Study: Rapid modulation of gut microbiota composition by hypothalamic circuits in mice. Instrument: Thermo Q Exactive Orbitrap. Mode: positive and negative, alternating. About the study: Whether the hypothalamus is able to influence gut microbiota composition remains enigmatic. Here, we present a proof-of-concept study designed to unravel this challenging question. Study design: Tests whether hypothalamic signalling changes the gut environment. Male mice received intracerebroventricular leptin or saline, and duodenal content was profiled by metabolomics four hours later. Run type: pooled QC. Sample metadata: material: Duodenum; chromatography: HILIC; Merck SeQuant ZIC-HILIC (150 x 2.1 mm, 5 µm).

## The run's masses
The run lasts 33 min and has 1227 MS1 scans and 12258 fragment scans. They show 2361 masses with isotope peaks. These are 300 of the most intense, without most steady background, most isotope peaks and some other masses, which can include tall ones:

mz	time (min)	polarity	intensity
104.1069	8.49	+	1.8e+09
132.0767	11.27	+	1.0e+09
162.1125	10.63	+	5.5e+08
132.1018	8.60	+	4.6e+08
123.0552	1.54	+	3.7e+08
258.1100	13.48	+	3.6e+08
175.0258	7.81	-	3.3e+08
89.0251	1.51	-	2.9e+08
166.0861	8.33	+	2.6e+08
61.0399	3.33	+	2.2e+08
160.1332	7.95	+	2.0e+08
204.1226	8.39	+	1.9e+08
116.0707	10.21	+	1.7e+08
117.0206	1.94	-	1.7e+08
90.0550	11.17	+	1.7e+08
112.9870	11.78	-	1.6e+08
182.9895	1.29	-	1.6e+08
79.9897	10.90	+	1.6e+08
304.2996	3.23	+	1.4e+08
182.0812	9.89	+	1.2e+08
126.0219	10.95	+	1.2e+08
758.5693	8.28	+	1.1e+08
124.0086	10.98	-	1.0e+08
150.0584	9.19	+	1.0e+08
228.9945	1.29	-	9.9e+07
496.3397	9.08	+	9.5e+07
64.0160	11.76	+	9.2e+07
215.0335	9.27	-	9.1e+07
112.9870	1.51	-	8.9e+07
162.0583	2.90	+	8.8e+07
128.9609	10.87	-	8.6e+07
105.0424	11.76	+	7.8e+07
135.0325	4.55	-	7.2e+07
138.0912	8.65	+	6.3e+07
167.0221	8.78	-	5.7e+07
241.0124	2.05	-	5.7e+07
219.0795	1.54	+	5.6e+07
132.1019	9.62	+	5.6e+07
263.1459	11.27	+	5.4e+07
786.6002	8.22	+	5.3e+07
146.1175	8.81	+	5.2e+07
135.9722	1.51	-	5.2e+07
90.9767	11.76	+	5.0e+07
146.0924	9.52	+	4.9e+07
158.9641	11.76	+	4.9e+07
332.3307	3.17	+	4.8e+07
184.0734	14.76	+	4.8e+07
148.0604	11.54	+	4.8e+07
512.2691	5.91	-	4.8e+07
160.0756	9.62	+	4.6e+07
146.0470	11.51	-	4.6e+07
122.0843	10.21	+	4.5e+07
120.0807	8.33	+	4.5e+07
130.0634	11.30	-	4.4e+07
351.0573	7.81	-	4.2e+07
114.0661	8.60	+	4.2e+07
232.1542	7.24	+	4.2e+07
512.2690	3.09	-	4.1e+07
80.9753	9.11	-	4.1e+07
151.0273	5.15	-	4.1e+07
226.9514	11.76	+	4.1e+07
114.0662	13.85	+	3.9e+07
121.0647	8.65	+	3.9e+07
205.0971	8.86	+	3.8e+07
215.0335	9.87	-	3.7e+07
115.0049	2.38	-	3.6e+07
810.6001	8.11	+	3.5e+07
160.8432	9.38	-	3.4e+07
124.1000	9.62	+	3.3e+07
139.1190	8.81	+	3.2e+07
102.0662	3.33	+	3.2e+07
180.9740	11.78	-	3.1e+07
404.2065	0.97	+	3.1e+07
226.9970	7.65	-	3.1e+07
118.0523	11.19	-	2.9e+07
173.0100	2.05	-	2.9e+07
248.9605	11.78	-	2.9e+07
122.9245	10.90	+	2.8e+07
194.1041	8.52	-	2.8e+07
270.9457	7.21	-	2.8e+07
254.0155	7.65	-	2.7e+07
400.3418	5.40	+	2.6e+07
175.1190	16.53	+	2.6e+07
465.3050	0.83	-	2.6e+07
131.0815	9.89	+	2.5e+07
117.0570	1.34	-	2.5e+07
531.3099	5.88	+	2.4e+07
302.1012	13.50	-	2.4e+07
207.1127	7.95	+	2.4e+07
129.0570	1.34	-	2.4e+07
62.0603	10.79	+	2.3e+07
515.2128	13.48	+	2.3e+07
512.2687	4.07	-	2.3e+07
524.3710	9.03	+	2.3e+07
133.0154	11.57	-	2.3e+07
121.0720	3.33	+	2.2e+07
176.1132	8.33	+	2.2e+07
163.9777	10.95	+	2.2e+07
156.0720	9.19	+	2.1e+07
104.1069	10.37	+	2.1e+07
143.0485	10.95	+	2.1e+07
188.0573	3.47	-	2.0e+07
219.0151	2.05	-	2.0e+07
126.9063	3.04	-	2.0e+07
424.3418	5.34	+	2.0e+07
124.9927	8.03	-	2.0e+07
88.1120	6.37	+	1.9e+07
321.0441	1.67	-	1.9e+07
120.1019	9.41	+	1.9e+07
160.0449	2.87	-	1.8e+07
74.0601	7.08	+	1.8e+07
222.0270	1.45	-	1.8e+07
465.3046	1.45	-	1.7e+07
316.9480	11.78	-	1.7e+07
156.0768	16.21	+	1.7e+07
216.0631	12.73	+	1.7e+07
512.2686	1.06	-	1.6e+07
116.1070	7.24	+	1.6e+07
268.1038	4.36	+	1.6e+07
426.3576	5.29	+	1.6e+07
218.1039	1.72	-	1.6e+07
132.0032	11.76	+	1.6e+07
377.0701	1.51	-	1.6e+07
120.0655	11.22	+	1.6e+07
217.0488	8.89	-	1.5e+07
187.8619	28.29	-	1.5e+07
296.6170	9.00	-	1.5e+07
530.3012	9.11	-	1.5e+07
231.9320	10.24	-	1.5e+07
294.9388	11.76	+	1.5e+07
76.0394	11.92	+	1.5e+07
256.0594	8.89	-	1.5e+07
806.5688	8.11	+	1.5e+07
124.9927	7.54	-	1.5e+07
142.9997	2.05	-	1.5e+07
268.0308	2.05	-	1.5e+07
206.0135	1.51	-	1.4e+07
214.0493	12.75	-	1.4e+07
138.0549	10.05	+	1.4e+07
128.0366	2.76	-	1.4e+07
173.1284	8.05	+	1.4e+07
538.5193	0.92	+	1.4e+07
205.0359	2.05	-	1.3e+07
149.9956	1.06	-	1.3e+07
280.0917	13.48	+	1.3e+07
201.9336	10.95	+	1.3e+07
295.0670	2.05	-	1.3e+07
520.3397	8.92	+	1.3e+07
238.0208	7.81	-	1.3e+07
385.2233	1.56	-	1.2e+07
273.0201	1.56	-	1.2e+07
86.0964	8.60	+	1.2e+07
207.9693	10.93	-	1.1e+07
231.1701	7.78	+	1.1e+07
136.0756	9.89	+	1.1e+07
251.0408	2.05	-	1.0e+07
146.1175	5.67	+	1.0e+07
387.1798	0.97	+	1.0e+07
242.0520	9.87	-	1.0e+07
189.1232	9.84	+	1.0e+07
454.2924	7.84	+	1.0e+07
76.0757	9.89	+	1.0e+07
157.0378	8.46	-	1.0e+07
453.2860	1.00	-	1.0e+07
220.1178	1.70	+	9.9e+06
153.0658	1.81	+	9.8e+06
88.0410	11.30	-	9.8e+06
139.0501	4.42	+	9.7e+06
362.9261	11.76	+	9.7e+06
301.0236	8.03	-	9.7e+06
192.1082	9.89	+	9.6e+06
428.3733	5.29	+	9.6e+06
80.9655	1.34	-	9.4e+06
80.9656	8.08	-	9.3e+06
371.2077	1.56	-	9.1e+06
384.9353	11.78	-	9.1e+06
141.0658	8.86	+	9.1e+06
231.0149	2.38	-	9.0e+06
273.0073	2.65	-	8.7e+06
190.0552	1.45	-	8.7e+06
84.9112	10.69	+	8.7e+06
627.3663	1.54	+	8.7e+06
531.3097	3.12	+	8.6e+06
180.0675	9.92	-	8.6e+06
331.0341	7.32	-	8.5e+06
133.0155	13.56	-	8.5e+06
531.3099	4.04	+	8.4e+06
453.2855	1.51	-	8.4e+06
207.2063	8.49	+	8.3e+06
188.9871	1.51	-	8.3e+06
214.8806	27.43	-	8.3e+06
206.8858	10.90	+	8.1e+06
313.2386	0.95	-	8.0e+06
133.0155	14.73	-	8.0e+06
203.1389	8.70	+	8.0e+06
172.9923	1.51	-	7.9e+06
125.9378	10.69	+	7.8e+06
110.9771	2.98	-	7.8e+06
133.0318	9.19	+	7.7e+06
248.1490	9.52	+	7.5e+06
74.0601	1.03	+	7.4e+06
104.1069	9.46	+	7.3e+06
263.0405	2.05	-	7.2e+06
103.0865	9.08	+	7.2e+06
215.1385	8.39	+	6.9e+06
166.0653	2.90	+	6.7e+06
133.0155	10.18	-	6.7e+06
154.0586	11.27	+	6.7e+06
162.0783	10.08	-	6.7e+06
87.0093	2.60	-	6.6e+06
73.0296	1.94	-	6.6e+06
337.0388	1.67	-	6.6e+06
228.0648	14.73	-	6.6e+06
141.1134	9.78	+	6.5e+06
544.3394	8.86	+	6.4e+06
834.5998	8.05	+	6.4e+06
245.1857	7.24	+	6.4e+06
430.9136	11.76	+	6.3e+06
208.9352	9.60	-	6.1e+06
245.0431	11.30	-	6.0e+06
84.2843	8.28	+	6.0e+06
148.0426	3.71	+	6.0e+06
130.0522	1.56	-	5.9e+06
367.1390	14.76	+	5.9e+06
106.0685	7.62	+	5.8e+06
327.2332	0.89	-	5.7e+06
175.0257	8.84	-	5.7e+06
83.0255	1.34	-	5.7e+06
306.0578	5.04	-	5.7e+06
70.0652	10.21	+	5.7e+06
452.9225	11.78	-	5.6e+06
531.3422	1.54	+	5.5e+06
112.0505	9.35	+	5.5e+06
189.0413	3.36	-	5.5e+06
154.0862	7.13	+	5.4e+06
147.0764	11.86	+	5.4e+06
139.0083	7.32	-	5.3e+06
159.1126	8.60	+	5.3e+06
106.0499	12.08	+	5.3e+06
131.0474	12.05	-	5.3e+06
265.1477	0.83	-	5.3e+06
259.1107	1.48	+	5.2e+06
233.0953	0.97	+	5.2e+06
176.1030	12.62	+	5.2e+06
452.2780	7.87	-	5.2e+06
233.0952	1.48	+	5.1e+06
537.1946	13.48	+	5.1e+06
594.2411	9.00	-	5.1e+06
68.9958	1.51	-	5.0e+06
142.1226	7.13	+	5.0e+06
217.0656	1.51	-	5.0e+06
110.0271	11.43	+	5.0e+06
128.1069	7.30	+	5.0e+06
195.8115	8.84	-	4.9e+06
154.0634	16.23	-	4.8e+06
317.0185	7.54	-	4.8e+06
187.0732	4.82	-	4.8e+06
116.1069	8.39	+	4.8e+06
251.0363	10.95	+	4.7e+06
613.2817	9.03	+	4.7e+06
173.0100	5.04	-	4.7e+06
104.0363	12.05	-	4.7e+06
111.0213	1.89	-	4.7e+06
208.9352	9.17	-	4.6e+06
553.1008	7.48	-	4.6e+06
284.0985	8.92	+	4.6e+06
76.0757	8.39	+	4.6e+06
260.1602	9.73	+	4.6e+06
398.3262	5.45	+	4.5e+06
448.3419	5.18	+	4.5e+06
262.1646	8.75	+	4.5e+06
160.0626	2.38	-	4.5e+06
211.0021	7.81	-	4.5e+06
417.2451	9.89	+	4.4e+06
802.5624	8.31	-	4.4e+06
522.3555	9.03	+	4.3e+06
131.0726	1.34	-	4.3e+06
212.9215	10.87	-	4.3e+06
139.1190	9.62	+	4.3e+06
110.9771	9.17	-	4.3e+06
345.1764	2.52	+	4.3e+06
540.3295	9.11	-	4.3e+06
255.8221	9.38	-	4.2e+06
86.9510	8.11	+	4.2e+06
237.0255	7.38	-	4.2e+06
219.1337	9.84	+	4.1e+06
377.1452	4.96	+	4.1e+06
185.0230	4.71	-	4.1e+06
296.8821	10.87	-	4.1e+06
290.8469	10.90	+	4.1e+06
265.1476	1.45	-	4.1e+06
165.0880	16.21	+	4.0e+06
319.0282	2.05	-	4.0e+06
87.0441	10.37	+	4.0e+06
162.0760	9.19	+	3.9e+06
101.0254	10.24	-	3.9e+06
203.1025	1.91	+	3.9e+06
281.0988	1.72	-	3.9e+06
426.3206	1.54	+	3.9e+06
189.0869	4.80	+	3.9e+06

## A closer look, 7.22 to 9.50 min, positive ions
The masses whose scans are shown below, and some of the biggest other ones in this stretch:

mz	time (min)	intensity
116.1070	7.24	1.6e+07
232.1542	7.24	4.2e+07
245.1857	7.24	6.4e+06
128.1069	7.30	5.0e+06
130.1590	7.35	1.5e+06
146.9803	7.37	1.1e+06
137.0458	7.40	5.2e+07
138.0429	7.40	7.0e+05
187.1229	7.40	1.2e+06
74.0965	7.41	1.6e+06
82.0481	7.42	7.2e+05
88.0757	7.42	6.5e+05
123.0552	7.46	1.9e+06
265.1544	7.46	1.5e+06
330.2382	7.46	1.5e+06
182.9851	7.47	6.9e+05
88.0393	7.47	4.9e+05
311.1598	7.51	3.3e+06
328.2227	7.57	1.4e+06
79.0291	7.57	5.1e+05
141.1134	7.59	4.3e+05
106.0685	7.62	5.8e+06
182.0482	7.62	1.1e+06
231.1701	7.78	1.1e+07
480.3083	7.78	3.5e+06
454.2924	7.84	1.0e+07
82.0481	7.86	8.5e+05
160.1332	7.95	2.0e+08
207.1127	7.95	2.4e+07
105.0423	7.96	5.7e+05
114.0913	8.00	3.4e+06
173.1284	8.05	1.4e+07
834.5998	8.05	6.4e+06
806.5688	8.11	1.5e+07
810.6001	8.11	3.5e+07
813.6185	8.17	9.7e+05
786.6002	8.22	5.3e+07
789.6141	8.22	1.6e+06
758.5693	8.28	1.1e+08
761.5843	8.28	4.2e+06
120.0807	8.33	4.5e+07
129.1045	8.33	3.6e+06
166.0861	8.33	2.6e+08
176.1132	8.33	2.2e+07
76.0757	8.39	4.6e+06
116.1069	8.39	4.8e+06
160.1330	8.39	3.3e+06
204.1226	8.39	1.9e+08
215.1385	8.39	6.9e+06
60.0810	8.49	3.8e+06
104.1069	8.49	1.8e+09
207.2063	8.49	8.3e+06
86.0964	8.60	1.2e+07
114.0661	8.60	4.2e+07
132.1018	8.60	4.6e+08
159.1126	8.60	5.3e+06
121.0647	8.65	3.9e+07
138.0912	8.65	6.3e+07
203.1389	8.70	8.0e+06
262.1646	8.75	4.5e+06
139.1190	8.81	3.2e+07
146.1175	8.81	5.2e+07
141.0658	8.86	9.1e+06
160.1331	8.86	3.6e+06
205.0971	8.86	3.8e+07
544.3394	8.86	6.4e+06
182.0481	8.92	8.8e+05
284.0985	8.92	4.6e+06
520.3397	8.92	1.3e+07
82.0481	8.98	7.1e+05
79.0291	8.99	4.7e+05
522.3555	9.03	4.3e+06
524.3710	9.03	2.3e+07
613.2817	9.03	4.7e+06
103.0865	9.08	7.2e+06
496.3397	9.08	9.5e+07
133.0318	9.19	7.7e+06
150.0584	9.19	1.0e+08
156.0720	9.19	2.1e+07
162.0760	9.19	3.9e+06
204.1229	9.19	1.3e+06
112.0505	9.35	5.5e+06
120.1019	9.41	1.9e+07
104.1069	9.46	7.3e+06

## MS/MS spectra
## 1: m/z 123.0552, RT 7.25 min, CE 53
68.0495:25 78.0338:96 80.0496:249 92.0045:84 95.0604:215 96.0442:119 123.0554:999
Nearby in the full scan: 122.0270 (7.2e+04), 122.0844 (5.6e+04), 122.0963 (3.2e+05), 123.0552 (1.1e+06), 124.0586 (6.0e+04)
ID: Likely Nicotinamide, NC(=O)c1cccnc1 or a close isomer (C6H6N2O, [M+H]+). Estimated probability 0.74. Likely class: Pyridines and derivatives.
Ranked candidates for C6H6N2O [M+H]+: Nicotinamide, NC(=O)c1cccnc1, p=43%; none of these, p=57%
Peaks: 68.0495 = C4H6N+; 78.0338 = C5H4N+; 80.0496 = C5H6N+; 95.0604 = C5H7N2+; 96.0442 = C5H6NO+; 123.0554 = C6H7N2O+ precursor

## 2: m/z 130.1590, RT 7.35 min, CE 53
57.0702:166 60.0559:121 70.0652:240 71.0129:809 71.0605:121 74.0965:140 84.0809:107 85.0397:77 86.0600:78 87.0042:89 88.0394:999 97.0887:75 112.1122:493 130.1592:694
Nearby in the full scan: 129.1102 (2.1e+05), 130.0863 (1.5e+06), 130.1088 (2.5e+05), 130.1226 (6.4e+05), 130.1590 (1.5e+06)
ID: Composition C8H20N+; not identified further. Some main peaks are unassigned, so the spectrum may be mixed. The spectrum may be mixed.

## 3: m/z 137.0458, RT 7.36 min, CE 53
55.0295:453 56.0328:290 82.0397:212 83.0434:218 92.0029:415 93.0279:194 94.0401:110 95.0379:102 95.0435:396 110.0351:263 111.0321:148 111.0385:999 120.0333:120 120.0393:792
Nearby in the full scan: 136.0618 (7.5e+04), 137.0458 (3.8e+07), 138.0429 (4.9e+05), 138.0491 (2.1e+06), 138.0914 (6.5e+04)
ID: Likely formula C5H4N4O ([M+H]+, ion C5H5N4O+). Some main peaks are unassigned, so the spectrum may be mixed.

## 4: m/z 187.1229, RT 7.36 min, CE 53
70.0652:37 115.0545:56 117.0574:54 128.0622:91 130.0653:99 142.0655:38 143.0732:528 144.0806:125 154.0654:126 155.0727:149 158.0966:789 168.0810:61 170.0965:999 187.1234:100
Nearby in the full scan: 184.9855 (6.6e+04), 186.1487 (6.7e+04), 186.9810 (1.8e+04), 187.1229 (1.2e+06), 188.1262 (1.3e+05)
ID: Tentatively Tetrahydroharman, CC1NCCc2c1[nH]c1ccccc21 (C12H14N2, [M+H]+). Estimated probability 0.62.
Ranked candidates for C12H14N2 [M+H]+: Tetrahydroharman, CC1NCCc2c1[nH]c1ccccc21, p=62%; 1-methyl-2,3,4,5-tetrahydro-1H-pyrido[4,3-b]indole, CC1NCCc2[nH]c3ccccc3c21, p=6%; none of these, p=32%
Peaks: 115.0545 = C9H7+; 130.0653 = C9H8N+; 143.0732 = C10H9N+•; 144.0806 = C10H10N+; 155.0727 = C11H9N+•; 158.0966 = C11H12N+; 170.0965 = C12H12N+; 187.1234 = C12H15N2+ precursor

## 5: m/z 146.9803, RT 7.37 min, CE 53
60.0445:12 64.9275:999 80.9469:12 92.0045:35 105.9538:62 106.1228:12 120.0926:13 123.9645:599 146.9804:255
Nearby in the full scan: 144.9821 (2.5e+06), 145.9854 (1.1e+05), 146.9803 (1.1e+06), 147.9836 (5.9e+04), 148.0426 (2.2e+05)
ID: Reads as inorganic or metal-containing ion. Estimated probability 0.80.

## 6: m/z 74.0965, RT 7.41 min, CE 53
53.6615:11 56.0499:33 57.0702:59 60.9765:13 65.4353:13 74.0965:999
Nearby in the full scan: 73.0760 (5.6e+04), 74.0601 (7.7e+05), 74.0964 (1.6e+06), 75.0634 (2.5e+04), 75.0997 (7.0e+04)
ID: Composition C4H12N+; not identified further.

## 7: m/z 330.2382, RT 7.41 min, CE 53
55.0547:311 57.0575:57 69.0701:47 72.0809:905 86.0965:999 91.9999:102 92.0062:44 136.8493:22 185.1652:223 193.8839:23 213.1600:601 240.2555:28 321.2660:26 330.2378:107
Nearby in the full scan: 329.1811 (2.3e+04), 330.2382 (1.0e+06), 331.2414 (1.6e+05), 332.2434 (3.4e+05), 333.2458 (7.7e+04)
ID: [M+H]+ of C16H31N3O4; a weak lead is Val-Val-Ile, CCC(C)C(NC(=O)C(NC(=O)C(N)C(C)C)C(C)C)C(=O)O or something close to it. Estimated probability 0.52.
Ranked candidates for C16H31N3O4 [M+H]+: Val-Val-Ile, CCC(C)C(NC(=O)C(NC(=O)C(N)C(C)C)C(C)C)C(=O)O, p=21%; Val-Ile-Val, CCC(C)C(NC(=O)C(N)C(C)C)C(=O)NC(C(=O)O)C(C)C, p=13%; none of these, p=66%
Peaks: 55.0547 = C4H7+; 69.0701 = C5H9+; 72.0809 = C4H10N+; 86.0965 = C5H12N+; 91.9999 = C4N2O+•; 185.1652 = C10H21N2O+; 213.1600 = C11H21N2O2+; 330.2378 = C16H32N3O4+ precursor

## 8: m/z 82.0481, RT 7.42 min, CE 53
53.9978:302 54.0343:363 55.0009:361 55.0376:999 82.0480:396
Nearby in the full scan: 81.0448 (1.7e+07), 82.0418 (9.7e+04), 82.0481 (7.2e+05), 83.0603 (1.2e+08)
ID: Composition C4H5N2+; not identified further. The selected precursor is its M+1 isotope peak.

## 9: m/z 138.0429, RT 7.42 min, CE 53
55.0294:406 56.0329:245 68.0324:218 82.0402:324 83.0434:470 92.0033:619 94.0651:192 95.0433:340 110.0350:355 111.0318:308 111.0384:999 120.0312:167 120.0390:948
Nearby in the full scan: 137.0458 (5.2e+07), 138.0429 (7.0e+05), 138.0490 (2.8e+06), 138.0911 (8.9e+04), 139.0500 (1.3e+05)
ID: Neutral losses: HCN to 111.0318. Small ions: 110.0350 C4H4N3O+, 82.0402 C3H4N3+, 55.0294 C2H3N2+. The spectrum may be mixed.

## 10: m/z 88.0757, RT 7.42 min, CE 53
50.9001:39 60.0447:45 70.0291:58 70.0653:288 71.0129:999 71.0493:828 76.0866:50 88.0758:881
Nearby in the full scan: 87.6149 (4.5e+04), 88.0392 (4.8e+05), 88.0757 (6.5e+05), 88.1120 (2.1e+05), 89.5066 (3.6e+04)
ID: Likely formula C4H9NO ([M+H]+, ion C4H10NO+). Estimated probability 0.84. The spectrum may be mixed.
Peaks: 60.0447 = C2H6NO+; 70.0653 = C4H8N+; 71.0493 = C4H7O+; 88.0758 = C4H10NO+ precursor

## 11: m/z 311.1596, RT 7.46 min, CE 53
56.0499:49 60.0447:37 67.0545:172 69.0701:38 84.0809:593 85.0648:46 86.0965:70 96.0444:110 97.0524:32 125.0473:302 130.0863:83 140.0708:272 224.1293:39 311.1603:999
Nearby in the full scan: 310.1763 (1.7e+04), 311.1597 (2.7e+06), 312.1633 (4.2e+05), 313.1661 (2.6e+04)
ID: Likely formula C15H22N2O5 ([M+H]+, ion C15H23N2O5+). Estimated probability 0.85. Likely class: Carboxylic acids and derivatives. This scan alone may not settle the call.
Peaks: 56.0499 = C3H6N+; 60.0447 = C2H6NO+; 67.0545 = C5H7+; 69.0701 = C5H9+; 84.0809 = C5H10N+; 85.0648 = C5H9O+; 86.0965 = C5H12N+; 96.0444 = C5H6NO+; 125.0473 = C6H7NO2+•; 130.0863 = C6H12NO2+; 140.0708 = C7H10NO2+; 224.1293 = C12H18NO3+; 311.1603 = C15H23N2O5+ precursor

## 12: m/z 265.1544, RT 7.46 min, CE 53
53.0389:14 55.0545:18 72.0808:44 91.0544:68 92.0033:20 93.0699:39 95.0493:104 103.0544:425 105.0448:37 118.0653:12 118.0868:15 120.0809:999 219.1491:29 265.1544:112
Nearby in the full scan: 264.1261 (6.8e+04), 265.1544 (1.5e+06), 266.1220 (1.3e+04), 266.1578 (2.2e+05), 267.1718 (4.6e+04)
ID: Likely Phenylalanylvaline, CC(C)C(NC(=O)C(N)Cc1ccccc1)C(=O)O or a close isomer (C14H20N2O3, [M+H]+). Estimated probability 0.77. Likely class: Carboxylic acids and derivatives.
Peaks: 72.0808 = C4H10N+; 91.0544 = C7H7+; 95.0493 = C6H7O+; 103.0544 = C8H7+; 120.0809 = C8H10N+; 265.1544 = C14H21N2O3+ precursor

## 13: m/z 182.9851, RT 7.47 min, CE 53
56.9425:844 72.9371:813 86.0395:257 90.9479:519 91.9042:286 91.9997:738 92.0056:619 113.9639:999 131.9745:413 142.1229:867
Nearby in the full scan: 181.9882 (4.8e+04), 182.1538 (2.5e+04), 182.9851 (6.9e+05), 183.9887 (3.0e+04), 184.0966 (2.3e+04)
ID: Reads as inorganic or metal-containing ion. Estimated probability 0.80.

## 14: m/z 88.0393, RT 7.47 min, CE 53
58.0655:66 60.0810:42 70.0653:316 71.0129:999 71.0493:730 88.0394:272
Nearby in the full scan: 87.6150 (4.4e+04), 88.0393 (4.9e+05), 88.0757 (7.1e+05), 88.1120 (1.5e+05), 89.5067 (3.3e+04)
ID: Composition C3H6NO2+; not identified further. This scan alone may not settle the call. The spectrum may be mixed.

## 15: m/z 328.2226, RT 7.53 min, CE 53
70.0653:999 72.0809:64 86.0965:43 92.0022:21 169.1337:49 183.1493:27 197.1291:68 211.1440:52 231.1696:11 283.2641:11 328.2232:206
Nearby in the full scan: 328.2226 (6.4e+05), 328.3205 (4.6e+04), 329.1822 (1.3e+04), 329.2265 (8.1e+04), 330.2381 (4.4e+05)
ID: Likely formula C16H29N3O4 ([M+H]+, ion C16H30N3O4+). Estimated probability 0.90.
Ranked candidates for C16H29N3O4 [M+H]+: Ile-Pro-Val, CCC(C)C(N)C(=O)N1CCCC1C(=O)NC(C(=O)O)C(C)C, p=28%; Leu-Pro-Val, CC(C)CC(N)C(=O)N1CCCC1C(=O)NC(C(=O)O)C(C)C, p=10%; CCC(C)C(NC(=O)C1CCCN1C(=O)C(N)C(C)C)C(=O)O, p=3%; none of these, p=59%
Peaks: 70.0653 = C4H8N+; 72.0809 = C4H10N+; 86.0965 = C5H12N+; 169.1337 = C9H17N2O+; 197.1291 = C10H17N2O2+; 211.1440 = C11H19N2O2+; 328.2232 = C16H30N3O4+ precursor

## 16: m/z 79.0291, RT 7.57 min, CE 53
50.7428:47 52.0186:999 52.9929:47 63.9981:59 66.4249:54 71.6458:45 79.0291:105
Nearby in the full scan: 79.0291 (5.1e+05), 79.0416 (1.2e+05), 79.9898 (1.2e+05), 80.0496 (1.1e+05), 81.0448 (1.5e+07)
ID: Likely formula C4H2N2 ([M+H]+, ion C4H3N2+). Estimated probability 0.83.
Peaks: 52.0186 = C3H2N+; 79.0291 = C4H3N2+ precursor

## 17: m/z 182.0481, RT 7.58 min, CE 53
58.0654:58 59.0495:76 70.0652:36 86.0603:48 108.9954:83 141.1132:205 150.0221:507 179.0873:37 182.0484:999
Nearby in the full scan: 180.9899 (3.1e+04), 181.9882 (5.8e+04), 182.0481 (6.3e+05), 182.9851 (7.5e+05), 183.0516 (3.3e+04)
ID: Likely formula C5H11NO4S ([M+H]+, ion C5H12NO4S+). Estimated probability 0.72.
Ranked candidates for C5H11NO4S [M+H]+: COC(C)=NCCS(=O)(=O)O (in silico), p=14%; none of these, p=86%
Peaks: 58.0654 = C3H8N+; 59.0495 = C3H7O+; 70.0652 = C4H8N+; 86.0603 = C4H8NO+; 108.9954 = C2H5O3S+; 150.0221 = C4H8NO3S+; 182.0484 = C5H12NO4S+ precursor

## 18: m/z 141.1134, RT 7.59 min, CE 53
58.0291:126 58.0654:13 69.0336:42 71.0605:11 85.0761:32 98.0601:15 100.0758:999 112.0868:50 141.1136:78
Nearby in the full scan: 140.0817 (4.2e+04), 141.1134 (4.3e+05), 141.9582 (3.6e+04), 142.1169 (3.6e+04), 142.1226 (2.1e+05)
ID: Composition C6H13N4+; not identified further.

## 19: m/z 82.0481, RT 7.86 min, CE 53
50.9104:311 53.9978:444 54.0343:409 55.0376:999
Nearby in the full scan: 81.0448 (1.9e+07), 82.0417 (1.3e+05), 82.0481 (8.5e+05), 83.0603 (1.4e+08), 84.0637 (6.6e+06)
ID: Composition C4H5N2+; not identified further. The selected precursor is its M+1 isotope peak.

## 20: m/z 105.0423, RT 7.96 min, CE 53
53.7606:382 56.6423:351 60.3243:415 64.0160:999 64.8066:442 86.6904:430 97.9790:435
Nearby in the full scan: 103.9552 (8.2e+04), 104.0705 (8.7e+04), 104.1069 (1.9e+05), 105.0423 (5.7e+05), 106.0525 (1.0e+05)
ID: Composition C4H6N2Na+; not identified further. This ion alone may not settle the call. Some main peaks are unassigned, so the spectrum may be mixed.

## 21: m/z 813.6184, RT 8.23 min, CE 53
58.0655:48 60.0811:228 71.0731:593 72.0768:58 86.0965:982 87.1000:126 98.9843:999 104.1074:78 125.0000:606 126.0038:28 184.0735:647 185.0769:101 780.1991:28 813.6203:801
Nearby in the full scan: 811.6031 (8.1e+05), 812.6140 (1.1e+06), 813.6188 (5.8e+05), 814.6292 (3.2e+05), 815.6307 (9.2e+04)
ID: Probably PC 38:3, C46H86NO8P, as [M+H]+. The selected precursor is its M+1 isotope peak. Estimated probability 0.70.

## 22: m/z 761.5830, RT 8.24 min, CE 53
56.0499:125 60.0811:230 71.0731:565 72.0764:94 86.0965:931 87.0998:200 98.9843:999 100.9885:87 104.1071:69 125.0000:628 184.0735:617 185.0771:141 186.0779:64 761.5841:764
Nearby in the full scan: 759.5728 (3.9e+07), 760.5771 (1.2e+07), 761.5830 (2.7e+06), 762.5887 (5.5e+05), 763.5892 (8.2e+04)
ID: Small ions: 104.1071 C5H14NO+, 86.0965 C5H12N+, 60.0811 C3H10N+, 56.0499 C3H6N+.

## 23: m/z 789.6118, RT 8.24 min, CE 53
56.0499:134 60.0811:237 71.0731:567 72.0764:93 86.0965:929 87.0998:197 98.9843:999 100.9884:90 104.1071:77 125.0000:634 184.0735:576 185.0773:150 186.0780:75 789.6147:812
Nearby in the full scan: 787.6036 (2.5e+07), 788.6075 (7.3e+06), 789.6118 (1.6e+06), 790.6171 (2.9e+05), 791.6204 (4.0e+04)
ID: Tentative composition C43H86N2O8P+.
Peaks: 56.0499 = C3H6N+; 60.0811 = C3H10N+; 86.0965 = C5H12N+; 98.9843 = H4O4P+; 104.1071 = C5H14NO+; 125.0000 = C2H6O4P+; 184.0735 = C5H15NO4P+; 789.6147 = C43H86N2O8P+ precursor

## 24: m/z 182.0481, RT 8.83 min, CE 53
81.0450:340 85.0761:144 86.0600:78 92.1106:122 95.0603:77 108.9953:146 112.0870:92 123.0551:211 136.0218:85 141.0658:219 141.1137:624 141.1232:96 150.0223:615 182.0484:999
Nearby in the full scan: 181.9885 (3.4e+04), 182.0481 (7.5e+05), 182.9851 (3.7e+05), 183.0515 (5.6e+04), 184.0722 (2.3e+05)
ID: Neutral losses: CH4O to 150.0223. Small ions: 95.0603 C5H7N2+, 86.0600 C4H8NO+, 81.0450 C4H5N2+.

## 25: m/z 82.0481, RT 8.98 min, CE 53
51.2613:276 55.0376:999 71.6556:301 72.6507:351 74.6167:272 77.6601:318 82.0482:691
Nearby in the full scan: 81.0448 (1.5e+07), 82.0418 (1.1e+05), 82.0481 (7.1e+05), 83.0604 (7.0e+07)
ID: Composition C4H5N2+; not identified further. The selected precursor is its M+1 isotope peak.

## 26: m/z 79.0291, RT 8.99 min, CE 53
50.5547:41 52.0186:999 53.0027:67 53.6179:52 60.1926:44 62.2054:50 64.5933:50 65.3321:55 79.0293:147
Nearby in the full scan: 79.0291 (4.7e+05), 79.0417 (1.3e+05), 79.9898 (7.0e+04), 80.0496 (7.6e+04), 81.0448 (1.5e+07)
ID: Likely formula C4H2N2 ([M+H]+, ion C4H3N2+). Estimated probability 0.84.
Peaks: 52.0186 = C3H2N+; 79.0293 = C4H3N2+ precursor

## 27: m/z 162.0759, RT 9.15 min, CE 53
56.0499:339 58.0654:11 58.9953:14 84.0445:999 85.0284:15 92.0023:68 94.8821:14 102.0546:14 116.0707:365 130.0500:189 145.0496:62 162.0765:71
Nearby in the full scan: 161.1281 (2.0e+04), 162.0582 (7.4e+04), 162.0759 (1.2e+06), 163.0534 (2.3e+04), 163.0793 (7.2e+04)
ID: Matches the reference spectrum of Glutamic acid gamma methyl ester. Formula C6H11NO4, ion [M+H]+, structure COC(=O)CCC(N)C(=O)O.
Peaks: 56.0499 = C3H6N+; 84.0445 = C4H6NO+; 85.0284 = C4H5O2+; 102.0546 = C4H8NO2+; 116.0707 = C5H10NO2+; 130.0500 = C5H8NO3+; 145.0496 = C6H9O4+; 162.0765 = C6H12NO4+ precursor

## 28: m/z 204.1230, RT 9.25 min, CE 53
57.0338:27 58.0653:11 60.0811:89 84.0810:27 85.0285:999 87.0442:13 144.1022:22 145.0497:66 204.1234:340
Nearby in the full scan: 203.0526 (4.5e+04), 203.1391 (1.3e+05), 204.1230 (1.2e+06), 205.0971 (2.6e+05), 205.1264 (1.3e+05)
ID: Neutral formula C9H17NO4 ([M+H]+); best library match Acetylcarnitine, SMILES CC(=O)OC(CC(=O)[O-])C[N+](C)(C)C. Shorthand CAR 2:0. Class: Lipids and lipid-like molecules / Fatty Acyls.
Peaks: 57.0338 = C3H5O+; 58.0653 = C3H8N+ dimethyliminium; 60.0811 = C3H10N+ protonated trimethylamine; 84.0810 = C5H10N+; 85.0285 = C4H5O2+ acylcarnitine marker; 144.1022 = C7H14NO2+; 145.0497 = C6H9O4+; 204.1234 = C9H18NO4+ precursor

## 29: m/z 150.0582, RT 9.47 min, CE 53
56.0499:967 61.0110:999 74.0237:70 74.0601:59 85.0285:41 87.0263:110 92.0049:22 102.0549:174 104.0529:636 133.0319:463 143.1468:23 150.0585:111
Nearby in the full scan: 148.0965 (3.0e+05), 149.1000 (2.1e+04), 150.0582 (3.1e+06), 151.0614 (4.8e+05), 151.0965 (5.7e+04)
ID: C5H11NO2S, seen as [M+H]+. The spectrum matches Methionine, CSCCC(N)C(=O)O (MSI level 2). Compound class: Carboxylic acids and derivatives.
Peaks: 56.0499 = C3H6N+; 61.0110 = C2H5S+; 74.0237 = C2H4NO2+; 74.0601 = C3H8NO+; 85.0285 = C4H5O2+; 87.0263 = C4H7S+; 102.0549 = C4H8NO2+; 104.0529 = C4H10NS+; 133.0319 = C5H9O2S+; 150.0585 = C5H12NO2S+ precursor

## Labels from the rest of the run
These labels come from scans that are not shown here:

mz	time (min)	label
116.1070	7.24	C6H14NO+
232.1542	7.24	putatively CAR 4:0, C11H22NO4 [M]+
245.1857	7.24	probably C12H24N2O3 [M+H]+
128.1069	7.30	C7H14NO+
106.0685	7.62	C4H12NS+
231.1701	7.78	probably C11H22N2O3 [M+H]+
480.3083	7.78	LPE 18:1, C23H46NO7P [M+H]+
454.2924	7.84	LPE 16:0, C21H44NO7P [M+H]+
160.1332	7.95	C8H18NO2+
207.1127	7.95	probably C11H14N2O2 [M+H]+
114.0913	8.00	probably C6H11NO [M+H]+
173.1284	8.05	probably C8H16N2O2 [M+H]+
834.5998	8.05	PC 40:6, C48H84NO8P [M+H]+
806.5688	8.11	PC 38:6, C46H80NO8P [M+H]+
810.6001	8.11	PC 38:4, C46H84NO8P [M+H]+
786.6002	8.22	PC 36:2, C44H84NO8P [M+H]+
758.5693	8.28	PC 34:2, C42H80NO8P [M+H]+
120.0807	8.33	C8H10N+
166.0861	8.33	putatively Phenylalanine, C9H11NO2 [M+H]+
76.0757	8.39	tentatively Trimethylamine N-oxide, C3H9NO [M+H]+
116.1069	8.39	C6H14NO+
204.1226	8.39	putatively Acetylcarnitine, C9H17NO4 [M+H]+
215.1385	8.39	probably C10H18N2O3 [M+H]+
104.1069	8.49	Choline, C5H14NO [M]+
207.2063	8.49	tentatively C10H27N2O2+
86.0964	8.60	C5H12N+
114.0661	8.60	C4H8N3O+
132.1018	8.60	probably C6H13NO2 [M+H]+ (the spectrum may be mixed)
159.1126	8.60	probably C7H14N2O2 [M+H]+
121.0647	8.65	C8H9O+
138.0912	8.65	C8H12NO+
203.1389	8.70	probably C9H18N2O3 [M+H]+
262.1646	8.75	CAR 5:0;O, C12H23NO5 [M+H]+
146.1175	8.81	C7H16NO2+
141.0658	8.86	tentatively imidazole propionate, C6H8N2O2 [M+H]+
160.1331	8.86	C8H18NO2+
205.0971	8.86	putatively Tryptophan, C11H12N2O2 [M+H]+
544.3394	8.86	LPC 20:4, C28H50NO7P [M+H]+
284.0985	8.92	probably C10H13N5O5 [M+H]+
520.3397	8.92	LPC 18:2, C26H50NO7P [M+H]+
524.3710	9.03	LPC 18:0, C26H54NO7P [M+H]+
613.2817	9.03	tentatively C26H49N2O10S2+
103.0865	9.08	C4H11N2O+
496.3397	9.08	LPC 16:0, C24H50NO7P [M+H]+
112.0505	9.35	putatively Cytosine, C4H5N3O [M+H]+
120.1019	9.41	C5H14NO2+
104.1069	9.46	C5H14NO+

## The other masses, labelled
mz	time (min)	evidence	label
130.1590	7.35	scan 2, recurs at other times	probably C8H20N+ (the spectrum may be mixed) (perhaps background, or a peak's tail)
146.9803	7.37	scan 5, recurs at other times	probably an inorganic or metal-containing ion (perhaps background, or a peak's tail)
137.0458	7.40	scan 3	probably C5H4N4O [M+H]+ (the spectrum may be mixed)
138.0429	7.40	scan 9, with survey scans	probably an isotope peak of 137.0458
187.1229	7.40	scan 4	tentatively Tetrahydroharman, C12H14N2 [M+H]+
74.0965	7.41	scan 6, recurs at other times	probably C4H12N+ (perhaps background, or a peak's tail)
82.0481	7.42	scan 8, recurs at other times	perhaps an isotope peak of C4H5N2+ (perhaps background, or a peak's tail)
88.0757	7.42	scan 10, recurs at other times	probably C4H9NO [M+H]+ (the spectrum may be mixed) (perhaps background, or a peak's tail)
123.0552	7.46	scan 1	likely Nicotinamide or an isomer, C6H6N2O [M+H]+
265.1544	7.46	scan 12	likely Phenylalanylvaline or an isomer, C14H20N2O3 [M+H]+
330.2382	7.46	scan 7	tentatively Val-Val-Ile or an isomer, C16H31N3O4 [M+H]+
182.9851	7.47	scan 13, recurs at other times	probably an inorganic or metal-containing ion (perhaps background, or a peak's tail)
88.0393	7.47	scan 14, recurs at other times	probably C3H6NO2+ (the spectrum may be mixed) (perhaps background, or a peak's tail)
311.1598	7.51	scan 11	probably C15H22N2O5 [M+H]+
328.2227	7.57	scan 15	probably C16H29N3O4 [M+H]+
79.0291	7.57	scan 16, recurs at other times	probably C4H2N2 [M+H]+ (perhaps background, or a peak's tail)
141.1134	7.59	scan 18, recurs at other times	probably C6H13N4+ (perhaps background, or a peak's tail)
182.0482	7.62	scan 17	probably C5H11NO4S [M+H]+
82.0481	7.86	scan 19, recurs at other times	perhaps an isotope peak of C4H5N2+ (perhaps background, or a peak's tail)
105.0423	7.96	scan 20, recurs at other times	probably C4H6N2Na+ (the spectrum may be mixed) (perhaps background, or a peak's tail)
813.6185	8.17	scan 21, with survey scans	probably an isotope peak of 810.6001
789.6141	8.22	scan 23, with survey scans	probably an isotope peak of 786.6002, and not the ion that its scan alone suggests
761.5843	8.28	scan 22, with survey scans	probably an isotope peak of 758.5693
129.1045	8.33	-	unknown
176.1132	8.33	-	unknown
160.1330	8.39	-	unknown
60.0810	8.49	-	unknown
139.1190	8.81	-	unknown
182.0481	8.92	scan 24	unknown
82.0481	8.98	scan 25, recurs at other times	perhaps an isotope peak of C4H5N2+ (perhaps background, or a peak's tail)
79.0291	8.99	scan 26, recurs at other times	probably C4H2N2 [M+H]+ (perhaps background, or a peak's tail)
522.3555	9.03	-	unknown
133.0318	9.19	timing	probably [M+H-NH3]+ of the molecule that gives 150.0584 (putatively Methionine)
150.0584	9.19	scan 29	putatively Methionine, C5H11NO2S [M+H]+
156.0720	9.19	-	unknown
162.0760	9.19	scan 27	putatively Glutamic acid gamma methyl ester, C6H11NO4 [M+H]+
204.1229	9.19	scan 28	putatively Acetylcarnitine, C9H17NO4 [M+H]+

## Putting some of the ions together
- At 9.19 min, 2 masses probably come from one molecule, putatively Methionine (C5H11NO2S): 150.0584 [M+H]+ and 133.0318 [M+H-NH3]+.